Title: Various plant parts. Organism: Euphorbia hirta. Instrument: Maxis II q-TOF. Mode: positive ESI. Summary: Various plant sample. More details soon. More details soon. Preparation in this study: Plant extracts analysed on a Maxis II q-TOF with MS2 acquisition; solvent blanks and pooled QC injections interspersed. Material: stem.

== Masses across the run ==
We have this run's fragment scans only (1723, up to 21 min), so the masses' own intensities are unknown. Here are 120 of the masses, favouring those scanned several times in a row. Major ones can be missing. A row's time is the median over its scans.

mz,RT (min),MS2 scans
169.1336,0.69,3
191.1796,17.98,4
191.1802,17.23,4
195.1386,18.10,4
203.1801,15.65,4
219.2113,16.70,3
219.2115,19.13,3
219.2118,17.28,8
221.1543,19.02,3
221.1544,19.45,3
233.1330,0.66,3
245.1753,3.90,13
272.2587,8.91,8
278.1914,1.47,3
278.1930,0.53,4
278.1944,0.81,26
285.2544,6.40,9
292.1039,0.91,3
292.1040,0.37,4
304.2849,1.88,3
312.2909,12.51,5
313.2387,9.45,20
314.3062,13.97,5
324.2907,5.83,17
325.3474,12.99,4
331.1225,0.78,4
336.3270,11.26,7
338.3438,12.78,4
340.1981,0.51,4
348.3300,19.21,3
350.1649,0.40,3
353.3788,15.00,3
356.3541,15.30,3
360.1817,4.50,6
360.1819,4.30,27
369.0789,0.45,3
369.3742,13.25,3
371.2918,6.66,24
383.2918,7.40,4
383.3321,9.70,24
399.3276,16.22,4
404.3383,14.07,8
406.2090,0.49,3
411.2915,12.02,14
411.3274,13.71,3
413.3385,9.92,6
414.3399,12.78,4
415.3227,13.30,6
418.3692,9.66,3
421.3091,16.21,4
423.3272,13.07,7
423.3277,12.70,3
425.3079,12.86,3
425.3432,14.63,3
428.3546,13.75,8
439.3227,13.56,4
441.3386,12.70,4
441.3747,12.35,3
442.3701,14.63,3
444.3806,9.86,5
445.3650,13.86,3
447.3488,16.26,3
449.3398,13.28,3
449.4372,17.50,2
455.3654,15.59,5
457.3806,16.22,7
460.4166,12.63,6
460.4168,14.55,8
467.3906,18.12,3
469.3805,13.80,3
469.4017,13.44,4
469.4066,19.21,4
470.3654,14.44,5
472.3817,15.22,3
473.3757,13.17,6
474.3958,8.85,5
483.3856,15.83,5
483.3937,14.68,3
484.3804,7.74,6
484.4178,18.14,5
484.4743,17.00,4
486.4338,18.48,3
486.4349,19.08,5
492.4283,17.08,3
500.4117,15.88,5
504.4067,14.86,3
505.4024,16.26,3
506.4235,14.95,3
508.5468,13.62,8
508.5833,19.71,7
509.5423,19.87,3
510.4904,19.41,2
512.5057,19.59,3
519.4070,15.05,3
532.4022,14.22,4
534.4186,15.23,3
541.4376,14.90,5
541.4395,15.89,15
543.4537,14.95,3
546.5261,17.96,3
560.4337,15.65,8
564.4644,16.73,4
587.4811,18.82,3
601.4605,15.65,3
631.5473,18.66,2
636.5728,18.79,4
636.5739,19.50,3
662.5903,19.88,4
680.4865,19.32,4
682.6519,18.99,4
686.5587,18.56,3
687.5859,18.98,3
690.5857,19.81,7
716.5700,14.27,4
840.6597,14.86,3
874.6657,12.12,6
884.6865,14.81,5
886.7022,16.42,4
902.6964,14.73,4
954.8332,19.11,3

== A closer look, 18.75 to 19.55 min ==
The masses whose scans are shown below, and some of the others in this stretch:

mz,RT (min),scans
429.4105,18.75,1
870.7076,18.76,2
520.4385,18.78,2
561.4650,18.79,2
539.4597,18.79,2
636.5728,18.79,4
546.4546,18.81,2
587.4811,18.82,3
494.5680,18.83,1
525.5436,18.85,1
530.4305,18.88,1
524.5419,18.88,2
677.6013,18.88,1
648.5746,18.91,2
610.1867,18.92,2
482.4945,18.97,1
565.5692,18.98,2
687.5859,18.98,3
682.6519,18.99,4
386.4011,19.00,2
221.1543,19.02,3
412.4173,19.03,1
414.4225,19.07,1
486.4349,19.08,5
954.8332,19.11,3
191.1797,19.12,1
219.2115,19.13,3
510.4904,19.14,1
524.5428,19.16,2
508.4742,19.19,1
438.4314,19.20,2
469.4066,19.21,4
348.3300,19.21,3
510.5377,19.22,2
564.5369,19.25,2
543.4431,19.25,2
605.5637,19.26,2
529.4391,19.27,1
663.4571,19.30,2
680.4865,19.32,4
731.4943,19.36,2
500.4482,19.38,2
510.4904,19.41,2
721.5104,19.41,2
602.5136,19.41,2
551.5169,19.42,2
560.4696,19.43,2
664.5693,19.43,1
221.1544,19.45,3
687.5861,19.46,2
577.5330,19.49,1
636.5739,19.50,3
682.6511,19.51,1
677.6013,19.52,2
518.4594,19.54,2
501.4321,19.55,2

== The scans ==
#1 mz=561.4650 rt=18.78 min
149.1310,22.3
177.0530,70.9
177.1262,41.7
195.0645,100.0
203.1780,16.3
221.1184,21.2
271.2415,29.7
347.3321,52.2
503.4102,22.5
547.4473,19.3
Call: Composition C34H61N2O4+; not identified further. This ion alone may not settle the call.
Peak formulas, by exact mass:
177.0530: C10H9O3+
177.1262: C12H17O+
195.0645: C10H11O4+
203.1780: C15H23+
221.1184: C16H15N+•
271.2415: C20H31+
503.4102: C32H55O4+
547.4473: C33H59N2O4+

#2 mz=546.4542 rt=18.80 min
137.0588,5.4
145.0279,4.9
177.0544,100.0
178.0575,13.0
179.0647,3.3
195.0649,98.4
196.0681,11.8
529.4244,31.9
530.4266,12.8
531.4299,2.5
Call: Likely formula C34H56O4 ([M+NH4]+, ion C34H60NO4+). Class: Cinnamic acids and derivatives.
Peak formulas, by exact mass:
137.0588: C8H9O2+
145.0279: C9H5O2+
177.0544: C10H9O3+
195.0649: C10H11O4+
529.4244: C34H57O4+

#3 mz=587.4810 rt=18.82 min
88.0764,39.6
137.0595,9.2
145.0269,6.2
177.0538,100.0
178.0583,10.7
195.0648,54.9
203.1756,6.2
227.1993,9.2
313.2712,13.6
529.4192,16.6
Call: Best ion formula, uncertain: C36H63N2O4+.
Peak formulas, by exact mass:
88.0764: C4H10NO+
137.0595: C8H9O2+
177.0538: C10H9O3+
195.0648: C10H11O4+
203.1756: C10H23N2O2+
227.1993: C14H27O2+
313.2712: C19H37O3+

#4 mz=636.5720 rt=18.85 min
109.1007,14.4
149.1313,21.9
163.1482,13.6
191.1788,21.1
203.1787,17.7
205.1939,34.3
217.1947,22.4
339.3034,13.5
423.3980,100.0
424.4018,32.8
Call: Likely formula C43H70O2 ([M+NH4]+, ion C43H74NO2+).
Peak formulas, by exact mass:
109.1007: C8H13+
163.1482: C12H19+
191.1788: C14H23+
203.1787: C15H23+
205.1939: C15H25+
217.1947: C16H25+
339.3034: C25H39+
423.3980: C31H51+

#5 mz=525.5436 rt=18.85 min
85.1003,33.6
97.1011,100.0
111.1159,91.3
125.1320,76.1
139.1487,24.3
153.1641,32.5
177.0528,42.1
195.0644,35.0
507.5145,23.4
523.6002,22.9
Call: Best ion formula, uncertain: C34H70NO2+. What was isolated is the M+1 isotope of that ion.

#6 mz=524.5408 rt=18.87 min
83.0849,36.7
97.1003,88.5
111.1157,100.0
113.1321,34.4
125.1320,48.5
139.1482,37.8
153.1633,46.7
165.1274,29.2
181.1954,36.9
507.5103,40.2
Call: Best ion formula, uncertain: C34H70NO2+.
Peak formulas, by exact mass:
83.0849: C6H11+
97.1003: C7H13+
111.1157: C8H15+
113.1321: C8H17+
125.1320: C9H17+
139.1482: C10H19+
153.1633: C11H21+
165.1274: C11H17O+
181.1954: C13H25+
507.5103: C34H67O2+

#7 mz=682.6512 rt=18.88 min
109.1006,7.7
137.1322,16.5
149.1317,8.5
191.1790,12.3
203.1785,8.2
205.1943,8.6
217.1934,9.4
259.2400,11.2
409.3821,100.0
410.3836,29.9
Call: Likely formula C46H80O2 ([M+NH4]+, ion C46H84NO2+).
Peak formulas, by exact mass:
109.1006: C8H13+
137.1322: C10H17+
191.1790: C14H23+
203.1785: C15H23+
205.1943: C15H25+
217.1934: C16H25+
259.2400: C19H31+
409.3821: C30H49+

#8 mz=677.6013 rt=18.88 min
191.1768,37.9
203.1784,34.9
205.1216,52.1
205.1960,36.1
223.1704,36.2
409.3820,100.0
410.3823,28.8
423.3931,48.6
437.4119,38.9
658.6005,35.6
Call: Composition C45H77N2O2+; not identified further. This ion alone may not settle the call.
Peak formulas, by exact mass:
203.1784: C15H23+
205.1216: C13H17O2+
409.3820: C30H49+
423.3931: C26H51N2O2+
437.4119: C32H53+

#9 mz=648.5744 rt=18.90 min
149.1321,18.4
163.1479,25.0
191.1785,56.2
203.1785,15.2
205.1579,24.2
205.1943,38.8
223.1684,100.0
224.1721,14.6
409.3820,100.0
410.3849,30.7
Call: Best ion formula, uncertain: C44H74NO2+.
Peak formulas, by exact mass:
163.1479: C12H19+
191.1785: C14H23+
203.1785: C15H23+
205.1579: C14H21O+
205.1943: C15H25+
223.1684: C14H23O2+
409.3820: C30H49+

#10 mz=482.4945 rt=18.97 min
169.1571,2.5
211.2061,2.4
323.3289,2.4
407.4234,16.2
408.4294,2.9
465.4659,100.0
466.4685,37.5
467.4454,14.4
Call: Likely formula C31H60O2 ([M+NH4]+, ion C31H64NO2+).
Possible structures for C31H60O2 [M+NH4]+ (probability):
12,14-Hentriacontanedione, CCCCCCCCCCCCCCCCCC(=O)CC(=O)CCCCCCCCCCC: 8%
hentriacontane-2,20-dione, CCCCCCCCCCCC(=O)CCCCCCCCCCCCCCCCCC(C)=O: 5%
hentriacontane-2,18-dione, CCCCCCCCCCCCCC(=O)CCCCCCCCCCCCCCCC(C)=O: 3%
not listed: 84%
Peak formulas, by exact mass:
407.4234: C28H55O+
465.4659: C31H61O2+

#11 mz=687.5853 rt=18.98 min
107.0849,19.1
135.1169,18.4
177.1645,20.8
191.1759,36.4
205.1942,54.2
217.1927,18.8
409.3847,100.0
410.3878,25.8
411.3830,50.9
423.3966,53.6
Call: By mass alone: 107.0849 C8H11+. No formula scored well. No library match.

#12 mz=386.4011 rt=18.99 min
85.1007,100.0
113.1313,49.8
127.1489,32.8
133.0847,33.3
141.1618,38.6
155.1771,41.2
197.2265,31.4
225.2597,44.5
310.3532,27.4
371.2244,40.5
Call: Best ion formula, uncertain: C24H52NO2+.

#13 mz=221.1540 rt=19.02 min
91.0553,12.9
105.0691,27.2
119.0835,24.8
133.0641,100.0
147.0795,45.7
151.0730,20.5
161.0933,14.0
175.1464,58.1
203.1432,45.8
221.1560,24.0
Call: Composition C14H21O2+; not identified further.
Peak formulas, by exact mass:
105.0691: C8H9+
133.0641: C9H9O+
147.0795: C10H11O+
203.1432: C14H19O+

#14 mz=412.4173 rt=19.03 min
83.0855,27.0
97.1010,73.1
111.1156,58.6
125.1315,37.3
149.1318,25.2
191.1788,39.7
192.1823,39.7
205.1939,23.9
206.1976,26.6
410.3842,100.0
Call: Likely formula C26H50O2 ([M+NH4]+, ion C26H54NO2+).
Peak formulas, by exact mass:
83.0855: C6H11+
97.1010: C7H13+
111.1156: C8H15+
125.1315: C9H17+
191.1788: C14H23+
205.1939: C15H25+

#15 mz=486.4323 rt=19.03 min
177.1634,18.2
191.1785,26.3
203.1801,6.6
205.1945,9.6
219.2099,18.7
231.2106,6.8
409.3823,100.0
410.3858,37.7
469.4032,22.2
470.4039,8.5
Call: Likely formula C32H52O2 ([M+NH4]+, ion C32H56NO2+). Class: Prenol lipids.
Possible structures for C32H52O2 [M+NH4]+ (probability):
lupeol acetate, C=C(C)C1CCC2(C)CCC3(C)C(CCC4C5(C)CCC(OC(C)=O)C(C)(C)C5CCC43C)C12: 19%
taraxasterol acetate, C=C1CCC2(C)CCC3(C)C(CCC4C5(C)CCC(OC(C)=O)C(C)(C)C5CCC43C)C2C1C: 12%
Germanicol acetate, CC(=O)OC1CCC2(C)C(CCC3(C)C2CCC2C4=CC(C)(C)CCC4(C)CCC23C)C1(C)C: 9%
not listed: 60%
Peak formulas, by exact mass:
177.1634: C13H21+
191.1785: C14H23+
205.1945: C15H25+
219.2099: C16H27+
231.2106: C17H27+
409.3823: C30H49+
469.4032: C32H53O2+

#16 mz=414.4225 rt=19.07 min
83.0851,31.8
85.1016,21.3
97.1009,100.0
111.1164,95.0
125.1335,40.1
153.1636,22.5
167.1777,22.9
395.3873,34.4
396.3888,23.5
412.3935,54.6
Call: By mass alone: 153.1636 C11H21+, 111.1164 C8H15+, 97.1009 C7H13+, 85.1016 C6H13+, 83.0851 C6H11+. No formula scored well. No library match.

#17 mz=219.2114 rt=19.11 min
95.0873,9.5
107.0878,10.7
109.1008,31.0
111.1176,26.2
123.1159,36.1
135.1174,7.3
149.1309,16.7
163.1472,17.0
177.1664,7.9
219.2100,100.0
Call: Best ion formula, uncertain: C16H27+. This scan alone may not settle the call.

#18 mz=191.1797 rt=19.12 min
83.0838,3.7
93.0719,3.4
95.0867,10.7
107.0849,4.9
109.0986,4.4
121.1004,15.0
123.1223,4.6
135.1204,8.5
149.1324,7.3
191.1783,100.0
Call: Composition C14H23+; not identified further. This scan alone may not settle the call.

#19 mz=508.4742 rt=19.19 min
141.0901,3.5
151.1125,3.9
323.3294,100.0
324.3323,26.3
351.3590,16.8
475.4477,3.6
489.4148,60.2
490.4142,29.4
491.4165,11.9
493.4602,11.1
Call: Best ion formula, uncertain: C32H62NO3+.

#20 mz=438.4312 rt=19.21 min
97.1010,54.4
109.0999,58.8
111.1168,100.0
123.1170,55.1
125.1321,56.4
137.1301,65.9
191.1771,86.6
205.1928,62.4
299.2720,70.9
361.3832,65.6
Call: Best ion formula, uncertain: C28H56NO2+.

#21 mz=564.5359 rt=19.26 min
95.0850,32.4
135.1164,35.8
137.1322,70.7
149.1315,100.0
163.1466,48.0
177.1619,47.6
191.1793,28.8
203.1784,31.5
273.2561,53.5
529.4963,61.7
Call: Likely formula C36H66O3 ([M+NH4]+, ion C36H70NO3+).
Peak formulas, by exact mass:
95.0850: C7H11+
137.1322: C10H17+
163.1466: C12H19+
191.1793: C14H23+
203.1784: C15H23+
273.2561: C20H33+
529.4963: C36H65O2+

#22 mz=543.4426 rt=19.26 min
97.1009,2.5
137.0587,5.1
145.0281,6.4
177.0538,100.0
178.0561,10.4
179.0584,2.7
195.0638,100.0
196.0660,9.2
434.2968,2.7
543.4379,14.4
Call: Best ion formula, uncertain: C35H59O4+. This ion alone may not settle the call.
Peak formulas, by exact mass:
137.0587: C8H9O2+
145.0281: C9H5O2+
177.0538: C10H9O3+
195.0638: C10H11O4+
543.4379: precursor

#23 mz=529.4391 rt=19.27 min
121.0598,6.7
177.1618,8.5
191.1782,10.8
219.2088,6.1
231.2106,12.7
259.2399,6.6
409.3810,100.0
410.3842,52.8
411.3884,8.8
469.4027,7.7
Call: Formula candidates: C33H57N2O3+, score 0.57. Top candidate: [M+H]+ of C33H56N2O3. Assuming C33H57N2O3+: peaks explained: 469.4027 C32H53O2+, 409.3810 C30H49+, 259.2399 C19H31+, 231.2106 C17H27+, 219.2088 C16H27+, 191.1782 C14H23+, 121.0598 C3H9N2O3+. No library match.

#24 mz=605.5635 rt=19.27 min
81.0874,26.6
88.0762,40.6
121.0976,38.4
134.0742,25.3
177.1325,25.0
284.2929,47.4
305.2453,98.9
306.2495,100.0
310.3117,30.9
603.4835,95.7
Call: Best ion formula, uncertain: C38H73N2O3+. Some main peaks are unassigned, so the spectrum may be mixed.

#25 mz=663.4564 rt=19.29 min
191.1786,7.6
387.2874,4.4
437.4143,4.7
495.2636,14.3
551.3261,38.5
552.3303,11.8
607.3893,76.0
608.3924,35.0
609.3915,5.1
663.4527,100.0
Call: Likely Tris(2,4-di-tert-butylphenyl)phosphate, CC(C)(C)c1ccc(OP(=O)(Oc2ccc(C(C)(C)C)cc2C(C)(C)C)Oc2ccc(C(C)(C)C)cc2C(C)(C)C)c(C(C)(C)C)c1 (C42H63O4P, [M+H]+). Class: Organic phosphoric acids and derivatives.
Possible structures for C42H63O4P [M+H]+ (probability):
Tris(2,4-di-tert-butylphenyl)phosphate, CC(C)(C)c1ccc(OP(=O)(Oc2ccc(C(C)(C)C)cc2C(C)(C)C)Oc2ccc(C(C)(C)C)cc2C(C)(C)C)c(C(C)(C)C)c1: 85%
not listed: 15%
Peak formulas, by exact mass:
191.1786: C14H23+
437.4143: C32H53+
495.2636: C30H40O4P+
551.3261: C34H48O4P+
607.3893: C38H56O4P+
663.4527: precursor

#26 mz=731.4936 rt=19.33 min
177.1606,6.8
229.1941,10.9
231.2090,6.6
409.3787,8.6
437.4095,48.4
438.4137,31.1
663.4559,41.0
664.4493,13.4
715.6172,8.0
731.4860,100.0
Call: No formula scored well. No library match.

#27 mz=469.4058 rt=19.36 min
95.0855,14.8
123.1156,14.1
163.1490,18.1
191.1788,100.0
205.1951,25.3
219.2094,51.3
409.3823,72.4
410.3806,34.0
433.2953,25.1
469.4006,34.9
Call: Likely formula C32H52O2 ([M+H]+, ion C32H53O2+). Class: Prenol lipids.
Possible structures for C32H52O2 [M+H]+ (probability):
beta-amyrin acetate, CC(=O)OC1CCC2(C)C(CCC3(C)C2CC=C2C4CC(C)(C)CCC4(C)CCC23C)C1(C)C: 7%
CC(=O)OC1CCC2(C)C(CCC3(C)C2CC=C2C4C(C)C(C)CCC4(C)CCC23C)C1(C)C: 7%
not listed: 86%
Peak formulas, by exact mass:
95.0855: C7H11+
191.1788: C14H23+
205.1951: C15H25+
219.2094: C16H27+
409.3823: C30H49+
469.4006: precursor

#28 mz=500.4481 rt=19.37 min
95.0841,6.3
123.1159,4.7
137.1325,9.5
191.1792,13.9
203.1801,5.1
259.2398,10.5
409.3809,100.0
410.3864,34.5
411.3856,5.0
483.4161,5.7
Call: Likely formula C33H54O2 ([M+NH4]+, ion C33H58NO2+).
Peak formulas, by exact mass:
137.1325: C10H17+
191.1792: C14H23+
259.2398: C19H31+
409.3809: C30H49+
483.4161: C33H55O2+

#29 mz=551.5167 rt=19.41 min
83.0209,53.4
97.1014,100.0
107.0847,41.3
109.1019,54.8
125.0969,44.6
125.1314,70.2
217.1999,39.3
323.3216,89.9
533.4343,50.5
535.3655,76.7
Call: By mass alone: 125.1314 C9H17+, 107.0847 C8H11+, 97.1014 C7H13+. No formula scored well. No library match.

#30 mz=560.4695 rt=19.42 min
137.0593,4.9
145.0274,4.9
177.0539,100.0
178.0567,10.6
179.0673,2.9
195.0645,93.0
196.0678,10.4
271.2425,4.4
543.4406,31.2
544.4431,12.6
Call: Likely formula C35H58O4 ([M+NH4]+, ion C35H62NO4+).
Peak formulas, by exact mass:
137.0593: C8H9O2+
145.0274: C9H5O2+
177.0539: C10H9O3+
195.0645: C10H11O4+
271.2425: C20H31+
543.4406: C35H59O4+

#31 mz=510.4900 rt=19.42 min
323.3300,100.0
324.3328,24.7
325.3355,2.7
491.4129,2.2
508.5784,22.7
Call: Best ion formula, uncertain: C32H64NO3+.
Peak formulas, by exact mass:
323.3300: C22H43O+

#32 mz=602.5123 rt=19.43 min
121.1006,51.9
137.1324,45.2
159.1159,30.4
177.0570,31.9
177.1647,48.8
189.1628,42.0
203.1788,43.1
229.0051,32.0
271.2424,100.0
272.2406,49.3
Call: By mass alone: 159.1159 C12H15+, 137.1324 C10H17+. No formula scored well. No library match.

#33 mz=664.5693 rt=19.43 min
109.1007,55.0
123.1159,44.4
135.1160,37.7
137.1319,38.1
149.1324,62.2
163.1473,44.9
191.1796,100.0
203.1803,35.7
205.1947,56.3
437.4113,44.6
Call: Formula candidates: C44H74NO3+, score 0.75. Assuming C44H74NO3+: assigned ions: 437.4113 C32H53+, 205.1947 C15H25+, 191.1796 C14H23+, 163.1473 C12H19+, 137.1319 C10H17+, 109.1007 C8H13+. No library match.

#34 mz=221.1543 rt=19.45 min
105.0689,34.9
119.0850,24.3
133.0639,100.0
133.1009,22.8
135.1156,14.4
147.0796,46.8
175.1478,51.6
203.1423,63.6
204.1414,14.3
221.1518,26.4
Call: Composition C14H21O2+; not identified further.
Peak formulas, by exact mass:
105.0689: C8H9+
119.0850: C9H11+
133.0639: C9H9O+
133.1009: C10H13+
147.0796: C10H11O+
175.1478: C13H19+
203.1423: C14H19O+
221.1518: precursor

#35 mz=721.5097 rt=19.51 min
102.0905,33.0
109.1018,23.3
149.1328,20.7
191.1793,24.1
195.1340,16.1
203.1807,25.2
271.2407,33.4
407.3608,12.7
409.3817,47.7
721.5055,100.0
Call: No formula scored well. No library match.

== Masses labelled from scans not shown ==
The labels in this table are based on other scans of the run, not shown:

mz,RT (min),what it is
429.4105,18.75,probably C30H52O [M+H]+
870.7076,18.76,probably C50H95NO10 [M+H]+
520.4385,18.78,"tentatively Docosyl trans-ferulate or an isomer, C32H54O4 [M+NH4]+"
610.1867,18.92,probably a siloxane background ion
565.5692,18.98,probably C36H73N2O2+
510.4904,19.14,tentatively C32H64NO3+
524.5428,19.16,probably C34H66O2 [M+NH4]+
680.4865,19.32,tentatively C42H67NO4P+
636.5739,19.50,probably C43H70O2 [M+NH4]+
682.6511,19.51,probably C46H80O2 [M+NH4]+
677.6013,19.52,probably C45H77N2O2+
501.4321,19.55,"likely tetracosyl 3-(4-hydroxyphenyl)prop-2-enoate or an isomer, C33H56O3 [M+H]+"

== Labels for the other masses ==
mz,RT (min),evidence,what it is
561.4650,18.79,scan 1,probably C34H61N2O4+
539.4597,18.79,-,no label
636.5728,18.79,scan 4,probably C43H70O2 [M+NH4]+
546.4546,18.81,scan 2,probably C34H56O4 [M+NH4]+
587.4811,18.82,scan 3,tentatively C36H63N2O4+
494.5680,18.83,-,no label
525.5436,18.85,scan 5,perhaps an isotope peak of C34H70NO2+
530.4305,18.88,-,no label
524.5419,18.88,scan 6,tentatively C34H70NO2+
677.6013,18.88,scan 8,probably C45H77N2O2+
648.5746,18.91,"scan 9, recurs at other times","tentatively C44H74NO2+ (perhaps background, or a peak's tail)"
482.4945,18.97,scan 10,probably C31H60O2 [M+NH4]+
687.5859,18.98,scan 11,no label
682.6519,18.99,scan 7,probably C46H80O2 [M+NH4]+
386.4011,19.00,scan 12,tentatively C24H52NO2+
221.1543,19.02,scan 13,C14H21O2+
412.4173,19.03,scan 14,probably C26H50O2 [M+NH4]+
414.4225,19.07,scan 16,no label
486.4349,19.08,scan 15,probably C32H52O2 [M+NH4]+
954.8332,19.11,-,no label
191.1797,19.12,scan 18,probably C14H23+
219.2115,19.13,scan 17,tentatively C16H27+
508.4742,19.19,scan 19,tentatively C32H62NO3+
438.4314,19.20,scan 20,tentatively C28H56NO2+
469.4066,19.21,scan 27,probably C32H52O2 [M+H]+
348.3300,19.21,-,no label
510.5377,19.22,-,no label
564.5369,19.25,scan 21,probably C36H66O3 [M+NH4]+
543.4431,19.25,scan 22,tentatively C35H59O4+
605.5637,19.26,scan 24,tentatively C38H73N2O3+ (the spectrum may be mixed)
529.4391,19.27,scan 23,no label
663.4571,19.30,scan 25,"likely Tris(2,4-di-tert-butylphenyl)phosphate, C42H63O4P [M+H]+, usually a lab contaminant"
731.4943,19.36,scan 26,no label
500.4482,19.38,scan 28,probably C33H54O2 [M+NH4]+
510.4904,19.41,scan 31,tentatively C32H64NO3+
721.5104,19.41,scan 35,no label
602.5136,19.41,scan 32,no label
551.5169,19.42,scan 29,no label
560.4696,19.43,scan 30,probably C35H58O4 [M+NH4]+
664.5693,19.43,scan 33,no label
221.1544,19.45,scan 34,C14H21O2+
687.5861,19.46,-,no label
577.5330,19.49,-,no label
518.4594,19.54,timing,probably [M+NH4]+ of the molecule that gives 501.4321 (likely tetracosyl 3-(4-hydroxyphenyl)prop-2-enoate or an isomer)

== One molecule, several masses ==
- At 19.55 min, 2 masses probably come from one molecule, likely tetracosyl 3-(4-hydroxyphenyl)prop-2-enoate or an isomer (C33H56O3): 501.4321 [M+H]+ and 518.4594 [M+NH4]+.